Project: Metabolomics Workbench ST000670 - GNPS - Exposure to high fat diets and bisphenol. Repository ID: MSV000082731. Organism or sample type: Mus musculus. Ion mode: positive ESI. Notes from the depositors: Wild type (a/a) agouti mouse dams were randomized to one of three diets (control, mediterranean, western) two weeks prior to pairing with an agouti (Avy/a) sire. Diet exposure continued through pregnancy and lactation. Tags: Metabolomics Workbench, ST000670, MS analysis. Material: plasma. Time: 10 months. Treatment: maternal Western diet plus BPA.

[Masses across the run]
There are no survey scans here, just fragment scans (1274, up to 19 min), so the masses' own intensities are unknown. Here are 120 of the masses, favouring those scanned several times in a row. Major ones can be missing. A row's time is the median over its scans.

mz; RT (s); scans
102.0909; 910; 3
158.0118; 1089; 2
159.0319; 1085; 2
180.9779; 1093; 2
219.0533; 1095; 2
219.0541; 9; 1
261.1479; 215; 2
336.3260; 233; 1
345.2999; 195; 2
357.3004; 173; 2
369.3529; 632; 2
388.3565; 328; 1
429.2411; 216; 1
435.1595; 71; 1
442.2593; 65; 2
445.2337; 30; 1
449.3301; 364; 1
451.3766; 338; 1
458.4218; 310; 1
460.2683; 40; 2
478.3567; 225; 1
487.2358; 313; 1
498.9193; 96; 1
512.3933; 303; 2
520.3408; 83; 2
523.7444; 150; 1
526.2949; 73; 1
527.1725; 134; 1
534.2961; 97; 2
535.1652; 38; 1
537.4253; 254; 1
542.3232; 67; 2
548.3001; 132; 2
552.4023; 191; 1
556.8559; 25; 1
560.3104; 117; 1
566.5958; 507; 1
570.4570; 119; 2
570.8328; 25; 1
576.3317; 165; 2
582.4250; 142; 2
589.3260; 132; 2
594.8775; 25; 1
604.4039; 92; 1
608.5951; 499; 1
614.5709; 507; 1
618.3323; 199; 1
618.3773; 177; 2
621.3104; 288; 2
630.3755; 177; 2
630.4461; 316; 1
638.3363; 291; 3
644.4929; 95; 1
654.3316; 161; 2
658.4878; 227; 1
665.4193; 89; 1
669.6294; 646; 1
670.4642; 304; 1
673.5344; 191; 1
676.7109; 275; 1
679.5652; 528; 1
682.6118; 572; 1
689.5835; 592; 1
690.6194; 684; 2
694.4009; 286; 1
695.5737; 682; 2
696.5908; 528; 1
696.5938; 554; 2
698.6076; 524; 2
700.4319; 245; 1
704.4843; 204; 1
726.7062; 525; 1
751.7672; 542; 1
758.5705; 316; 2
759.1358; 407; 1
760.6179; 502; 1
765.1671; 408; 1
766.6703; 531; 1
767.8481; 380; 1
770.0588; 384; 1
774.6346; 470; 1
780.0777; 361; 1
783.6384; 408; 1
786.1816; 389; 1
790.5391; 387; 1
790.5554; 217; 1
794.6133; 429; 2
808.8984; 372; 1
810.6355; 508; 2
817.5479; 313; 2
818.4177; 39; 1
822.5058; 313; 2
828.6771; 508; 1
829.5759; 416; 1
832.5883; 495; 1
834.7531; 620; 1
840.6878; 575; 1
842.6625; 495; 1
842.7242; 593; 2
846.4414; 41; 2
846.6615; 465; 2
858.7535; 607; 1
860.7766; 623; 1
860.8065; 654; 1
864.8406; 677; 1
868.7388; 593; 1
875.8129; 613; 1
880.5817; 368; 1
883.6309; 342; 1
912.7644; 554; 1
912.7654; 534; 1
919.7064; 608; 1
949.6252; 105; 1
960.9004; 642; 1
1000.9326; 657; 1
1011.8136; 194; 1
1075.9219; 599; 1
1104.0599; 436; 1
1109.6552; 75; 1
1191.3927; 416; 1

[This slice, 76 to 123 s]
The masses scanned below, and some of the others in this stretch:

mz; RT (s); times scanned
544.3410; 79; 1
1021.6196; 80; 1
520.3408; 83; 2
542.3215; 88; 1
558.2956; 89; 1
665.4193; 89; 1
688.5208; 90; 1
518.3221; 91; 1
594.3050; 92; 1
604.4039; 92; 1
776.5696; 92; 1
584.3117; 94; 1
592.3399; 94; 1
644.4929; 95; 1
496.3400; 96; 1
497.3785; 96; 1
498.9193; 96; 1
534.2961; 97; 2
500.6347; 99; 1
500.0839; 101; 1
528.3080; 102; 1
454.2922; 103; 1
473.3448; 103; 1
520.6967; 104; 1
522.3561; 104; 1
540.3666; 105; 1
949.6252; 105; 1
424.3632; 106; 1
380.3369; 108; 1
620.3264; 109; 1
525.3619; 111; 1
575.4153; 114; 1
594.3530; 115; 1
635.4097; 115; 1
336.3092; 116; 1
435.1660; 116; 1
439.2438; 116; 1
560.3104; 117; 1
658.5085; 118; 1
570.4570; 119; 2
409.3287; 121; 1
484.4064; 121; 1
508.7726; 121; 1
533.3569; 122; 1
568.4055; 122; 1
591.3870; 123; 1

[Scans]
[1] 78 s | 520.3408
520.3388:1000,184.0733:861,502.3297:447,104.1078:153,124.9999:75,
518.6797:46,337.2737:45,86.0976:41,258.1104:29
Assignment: Level 3: LPC 18:2 | C26H50NO7P | [M+H]+.
Fragment ions: 86.0976 = C5H12N+; 104.1078 = C5H14NO+; 124.9999 = C2H6O4P+; 184.0733 = C5H15NO4P+; 337.2737 = C21H37O3+; 502.3297 = C26H49NO6P+ loss of H2O; 520.3388 = C26H51NO7P+ (precursor)

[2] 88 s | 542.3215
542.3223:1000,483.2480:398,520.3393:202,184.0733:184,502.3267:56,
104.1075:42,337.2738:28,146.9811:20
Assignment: Elutes with scan 1, and together they fit one molecule, C26H50NO7P, as [M+H]+ there and [M+Na]+ here. That would make the ion C26H50NNaO7P+.
Fragment ions: 104.1075 = C5H14NO+; 146.9811 = C2H5NaO4P+; 483.2480 = C23H41NaO7P+ loss of C3H9N; 542.3223 = C26H50NNaO7P+ (precursor)

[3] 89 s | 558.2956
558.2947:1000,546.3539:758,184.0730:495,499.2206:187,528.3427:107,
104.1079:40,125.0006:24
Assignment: Ion formula C26H50KNO7P+; adduct and structure open. This ion alone may not settle the call.

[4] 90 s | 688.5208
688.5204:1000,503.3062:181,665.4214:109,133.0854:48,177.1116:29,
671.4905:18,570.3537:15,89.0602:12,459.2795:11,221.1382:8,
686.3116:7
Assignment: Best ion formula, uncertain: C34H74NO12+. A better scan would help confirm this. (p = 0.71).
Ranked candidates for C34H70O12 [M+NH4]+: CCCCCCCCCCCCOCCOCCOCCOCCOCCOCCOCCOCCOCCOCCOCCO (0.29); none of these (0.71)
Fragment ions: 89.0602 = C4H9O2+; 133.0854 = C6H13O3+; 177.1116 = C8H17O4+; 221.1382 = C10H21O5+; 459.2795 = C20H43O11+; 503.3062 = C22H47O12+; 671.4905 = C34H71O12+ loss of NH3; 688.5204 = C34H74NO12+ (precursor)

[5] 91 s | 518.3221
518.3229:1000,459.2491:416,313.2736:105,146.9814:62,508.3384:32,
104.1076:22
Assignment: A weak lead: LPC 16:0, C24H50NO7P, [M+Na]+. (p = 0.62).
Fragment ions: 104.1076 = C5H14NO+; 146.9814 = C2H5NaO4P+; 313.2736 = C19H37O3+; 459.2491 = C21H41NaO7P+ loss of C3H9N; 518.3229 = C24H50NNaO7P+ (precursor)

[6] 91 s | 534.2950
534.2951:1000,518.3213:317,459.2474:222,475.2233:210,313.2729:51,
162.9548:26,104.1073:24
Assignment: Best ion formula, uncertain: C24H50KNO7P+. (p = 0.64).
Fragment ions: 104.1073 = C5H14NO+; 162.9548 = C2H5KO4P+; 313.2729 = C19H37O3+; 475.2233 = C21H41KO7P+ loss of C3H9N; 534.2951 = C24H50KNO7P+ (precursor)

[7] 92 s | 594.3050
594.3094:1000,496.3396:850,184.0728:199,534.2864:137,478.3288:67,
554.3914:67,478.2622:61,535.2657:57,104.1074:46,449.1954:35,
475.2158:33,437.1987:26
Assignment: Best ion formula, uncertain: C29H49NNaO8S+. (p = 0.50).
Fragment ions: 104.1074 = C5H14NO+; 449.1954 = C22H34NaO6S+; 496.3396 = C29H47NNaO4+ loss of H2O4S; 534.2864 = C27H45NNaO6S+ loss of C2H4O2; 535.2657 = C27H44NaO7S+ loss of C2H5NO; 594.3094 = C29H49NNaO8S+ (precursor)

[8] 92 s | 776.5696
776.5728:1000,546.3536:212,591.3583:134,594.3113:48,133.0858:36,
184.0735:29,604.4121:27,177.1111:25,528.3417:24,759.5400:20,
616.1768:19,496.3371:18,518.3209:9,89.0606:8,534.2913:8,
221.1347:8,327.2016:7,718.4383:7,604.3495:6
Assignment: Best ion formula, uncertain: C38H82NO14+. A better scan would help confirm this.

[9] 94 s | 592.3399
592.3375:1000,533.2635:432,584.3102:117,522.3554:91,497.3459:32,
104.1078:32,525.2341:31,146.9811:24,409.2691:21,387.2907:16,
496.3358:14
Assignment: A weak lead: LPC 22:5, C30H52NO7P, [M+Na]+. (p = 0.62).
Fragment ions: 104.1078 = C5H14NO+; 146.9811 = C2H5NaO4P+; 533.2635 = C27H43NaO7P+ loss of C3H9N; 592.3375 = C30H52NNaO7P+ (precursor)

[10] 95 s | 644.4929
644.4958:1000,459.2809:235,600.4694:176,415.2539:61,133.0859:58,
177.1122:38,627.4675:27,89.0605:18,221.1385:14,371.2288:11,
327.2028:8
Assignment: Likely formula C32H66O11 ([M+NH4]+, ion C32H70NO11+). (p = 0.80).
Ranked candidates for C32H66O11 [M+NH4]+: CCCCCCCCCCCCOCCOCCOCCOCCOCCOCCOCCOCCOCCOCCO (0.49); none of these (0.51)
Fragment ions: 89.0605 = C4H9O2+; 133.0859 = C6H13O3+; 177.1122 = C8H17O4+; 221.1385 = C10H21O5+; 371.2288 = C16H35O9+; 415.2539 = C18H39O10+; 459.2809 = C20H43O11+; 627.4675 = C32H67O11+ loss of NH3; 644.4958 = C32H70NO11+ (precursor)

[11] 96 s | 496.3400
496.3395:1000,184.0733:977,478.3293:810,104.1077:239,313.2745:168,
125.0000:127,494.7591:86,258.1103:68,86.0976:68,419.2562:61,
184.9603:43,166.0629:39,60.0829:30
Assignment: Comes out with scan 5, and together they fit one molecule, C24H50NO7P, as [M+Na]+ there and [M+H]+ here. Fragments are those of a lysophosphatidylcholine. Mass fits LPC 16:0, C24H50NO7P, as [M+H]+.
Fragment ions: 86.0976 = C5H12N+; 104.1077 = C5H14NO+; 125.0000 = C2H6O4P+; 166.0629 = C5H13NO3P+; 184.0733 = C5H15NO4P+; 313.2745 = C19H37O3+; 419.2562 = C21H40O6P+; 478.3293 = C24H49NO6P+ loss of H2O; 496.3395 = C24H51NO7P+ (precursor)

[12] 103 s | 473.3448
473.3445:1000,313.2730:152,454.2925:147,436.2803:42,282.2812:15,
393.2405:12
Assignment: Ion formula C24H50NaO7+; adduct and structure open. This ion alone may not settle the call.

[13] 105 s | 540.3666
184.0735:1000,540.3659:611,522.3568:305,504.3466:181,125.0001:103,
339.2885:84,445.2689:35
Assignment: A weak lead: LPC 18:0;O, C26H54NO8P, [M+H]+. A better scan would help confirm this. (p = 0.78).
Fragment ions: 125.0001 = C2H6O4P+; 184.0735 = C5H15NO4P+; 339.2885 = C21H39O3+; 504.3466 = C26H51NO6P+ loss of 2 H2O; 522.3568 = C26H53NO7P+ loss of H2O; 540.3659 = C26H55NO8P+ (precursor)

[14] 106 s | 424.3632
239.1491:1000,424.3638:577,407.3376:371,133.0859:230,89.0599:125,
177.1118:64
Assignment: [M+NH4]+ of C22H46O6; probably Laureth-5, CCCCCCCCCCCCOCCOCCOCCOCCOCCO or a near isomer. (p = 0.78). Likely class: Organooxygen compounds.
Fragment ions: 239.1491 = C10H23O6+; 407.3376 = C22H47O6+ loss of NH3; 424.3638 = C22H50NO6+ (precursor)

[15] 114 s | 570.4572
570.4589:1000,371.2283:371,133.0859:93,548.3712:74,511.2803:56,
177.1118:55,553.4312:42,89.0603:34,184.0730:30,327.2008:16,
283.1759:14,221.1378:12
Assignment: Likely formula C29H60O9 ([M+NH4]+, ion C29H64NO9+). (p = 0.94).
Ranked candidates for C29H60O9 [M+NH4]+: CCCCCCCCCCCC(C)OCCOCCOCCOCCOCCOCCOCCOCCO (0.23); CCCCCCCCCCCCCOCCOCCOCCOCCOCCOCCOCCOCCO (0.06); CCCCCCC(CCCCCC)OCCOCCOCCOCCOCCOCCOCCOCCO (in silico) (0.03); none of these (0.68)
Fragment ions: 89.0603 = C4H9O2+; 133.0859 = C6H13O3+; 177.1118 = C8H17O4+; 327.2008 = C14H31O8+; 371.2283 = C16H35O9+; 553.4312 = C29H61O9+ loss of NH3; 570.4589 = C29H64NO9+ (precursor)

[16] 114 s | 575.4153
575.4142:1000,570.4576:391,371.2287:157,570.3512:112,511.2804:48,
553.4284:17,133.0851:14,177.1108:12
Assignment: Ion formula C29H60NaO9+; adduct and structure open. This ion alone may not settle the call.

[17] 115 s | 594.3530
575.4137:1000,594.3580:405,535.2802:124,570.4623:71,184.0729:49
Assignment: Ion formula C30H54NNaO7P+; adduct and structure open. This ion alone may not settle the call. Much of the strong signal is not assigned to this ion.

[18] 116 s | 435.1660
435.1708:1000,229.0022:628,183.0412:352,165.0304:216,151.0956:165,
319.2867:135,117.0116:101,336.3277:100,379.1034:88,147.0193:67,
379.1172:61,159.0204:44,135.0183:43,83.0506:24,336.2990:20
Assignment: Likely formula C19H32O7P2 ([M+H]+, ion C19H33O7P2+). (p = 0.91). Likely class: Benzene and substituted derivatives.
Ranked candidates for C19H32O7P2 [M+H]+: CC(C)(C)c1ccc(OP2OCC(CO)(COP(O)O)CO2)c(C(C)(C)C)c1 (in silico) (0.20); none of these (0.80)
Fragment ions: 147.0193 = C5H8O3P+; 151.0956 = C6H15O4+; 159.0204 = C6H8O3P+; 165.0304 = C5H10O4P+; 229.0022 = C5H11O6P2+; 379.1034 = C15H25O7P2+ loss of C4H8; 435.1708 = C19H33O7P2+ (precursor)

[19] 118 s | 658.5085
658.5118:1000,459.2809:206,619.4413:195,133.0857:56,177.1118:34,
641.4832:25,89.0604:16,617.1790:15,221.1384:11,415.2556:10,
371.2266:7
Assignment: Likely formula C33H68O11 ([M+NH4]+, ion C33H72NO11+). (p = 0.89).
Ranked candidates for C33H68O11 [M+NH4]+: CCCCCCCCCCCC(C)OCCOCCOCCOCCOCCOCCOCCOCCOCCOCCO (0.27); C13-Alcohol-10-ethoxylate, CCCCCCCCCCCCCOCCOCCOCCOCCOCCOCCOCCOCCOCCOCCO (0.10); none of these (0.63)
Fragment ions: 89.0604 = C4H9O2+; 133.0857 = C6H13O3+; 177.1118 = C8H17O4+; 221.1384 = C10H21O5+; 415.2556 = C18H39O10+; 459.2809 = C20H43O11+; 641.4832 = C33H69O11+ loss of NH3; 658.5118 = C33H72NO11+ (precursor)

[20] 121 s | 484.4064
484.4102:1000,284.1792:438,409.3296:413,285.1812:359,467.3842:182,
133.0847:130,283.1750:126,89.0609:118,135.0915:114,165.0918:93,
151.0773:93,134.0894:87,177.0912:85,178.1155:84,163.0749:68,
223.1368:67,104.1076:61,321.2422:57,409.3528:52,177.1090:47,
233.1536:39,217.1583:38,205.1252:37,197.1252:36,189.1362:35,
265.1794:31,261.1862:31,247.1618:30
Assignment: By mass alone: 104.1076 C5H14NO+, 89.0609 C4H9O2+. Commonly read as 89.0609 (polyethylene glycol unit), though other structures fit. No confident formula. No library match.

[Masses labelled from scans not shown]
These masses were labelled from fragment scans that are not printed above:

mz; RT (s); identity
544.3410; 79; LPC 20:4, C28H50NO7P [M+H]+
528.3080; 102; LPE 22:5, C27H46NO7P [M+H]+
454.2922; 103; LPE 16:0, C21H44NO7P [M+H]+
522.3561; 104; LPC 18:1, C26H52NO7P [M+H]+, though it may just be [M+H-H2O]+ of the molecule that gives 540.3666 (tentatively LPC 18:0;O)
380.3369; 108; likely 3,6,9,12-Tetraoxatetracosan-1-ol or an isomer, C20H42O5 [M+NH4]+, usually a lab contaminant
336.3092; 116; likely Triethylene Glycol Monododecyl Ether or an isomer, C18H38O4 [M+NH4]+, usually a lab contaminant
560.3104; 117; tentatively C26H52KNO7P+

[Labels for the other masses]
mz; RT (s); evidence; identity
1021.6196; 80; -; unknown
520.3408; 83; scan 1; LPC 18:2, C26H50NO7P [M+H]+
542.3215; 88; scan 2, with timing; probably [M+Na]+ of the molecule that gives 520.3408 (LPC 18:2)
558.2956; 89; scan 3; probably C26H50KNO7P+
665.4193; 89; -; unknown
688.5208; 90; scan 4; tentatively C34H74NO12+
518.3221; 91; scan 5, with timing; probably [M+Na]+ of the molecule that gives 496.3400 (LPC 16:0)
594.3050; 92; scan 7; tentatively C29H49NNaO8S+
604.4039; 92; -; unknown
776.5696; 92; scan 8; tentatively C38H82NO14+
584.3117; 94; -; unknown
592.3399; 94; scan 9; tentatively LPC 22:5, C30H52NO7P [M+Na]+
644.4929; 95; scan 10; probably C32H66O11 [M+NH4]+
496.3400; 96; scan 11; LPC 16:0, C24H50NO7P [M+H]+
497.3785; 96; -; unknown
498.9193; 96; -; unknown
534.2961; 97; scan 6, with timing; probably [M+K]+ of the molecule that gives 496.3400 (LPC 16:0)
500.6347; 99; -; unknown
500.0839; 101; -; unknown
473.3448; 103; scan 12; probably C24H50NaO7+
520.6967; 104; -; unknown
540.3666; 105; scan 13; tentatively LPC 18:0;O, C26H54NO8P [M+H]+
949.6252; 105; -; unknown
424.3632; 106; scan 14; likely Laureth-5 or an isomer, C22H46O6 [M+NH4]+, usually a lab contaminant
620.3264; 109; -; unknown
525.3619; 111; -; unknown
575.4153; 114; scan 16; probably C29H60NaO9+
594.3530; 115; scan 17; probably C30H54NNaO7P+ (the spectrum may be mixed)
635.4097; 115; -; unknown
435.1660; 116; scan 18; probably C19H32O7P2 [M+H]+
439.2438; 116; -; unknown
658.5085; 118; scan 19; probably C33H68O11 [M+NH4]+
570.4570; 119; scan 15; probably C29H60O9 [M+NH4]+
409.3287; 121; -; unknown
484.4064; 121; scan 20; unknown
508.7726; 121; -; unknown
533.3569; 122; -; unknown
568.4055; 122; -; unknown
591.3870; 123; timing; probably [M+K]+ of the molecule that gives 570.4570 (C29H60O9)

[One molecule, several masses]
- At 83 s, 2 masses probably come from one molecule, LPC 18:2 (C26H50NO7P): 520.3408 [M+H]+ and 542.3215 [M+Na]+.
- At 96 s, 3 masses probably come from one molecule, LPC 16:0 (C24H50NO7P): 496.3400 [M+H]+, 518.3221 [M+Na]+ and 534.2961 [M+K]+.
- At 119 s, 2 masses probably come from one molecule, C29H60O9: 570.4570 [M+NH4]+ and 591.3870 [M+K]+.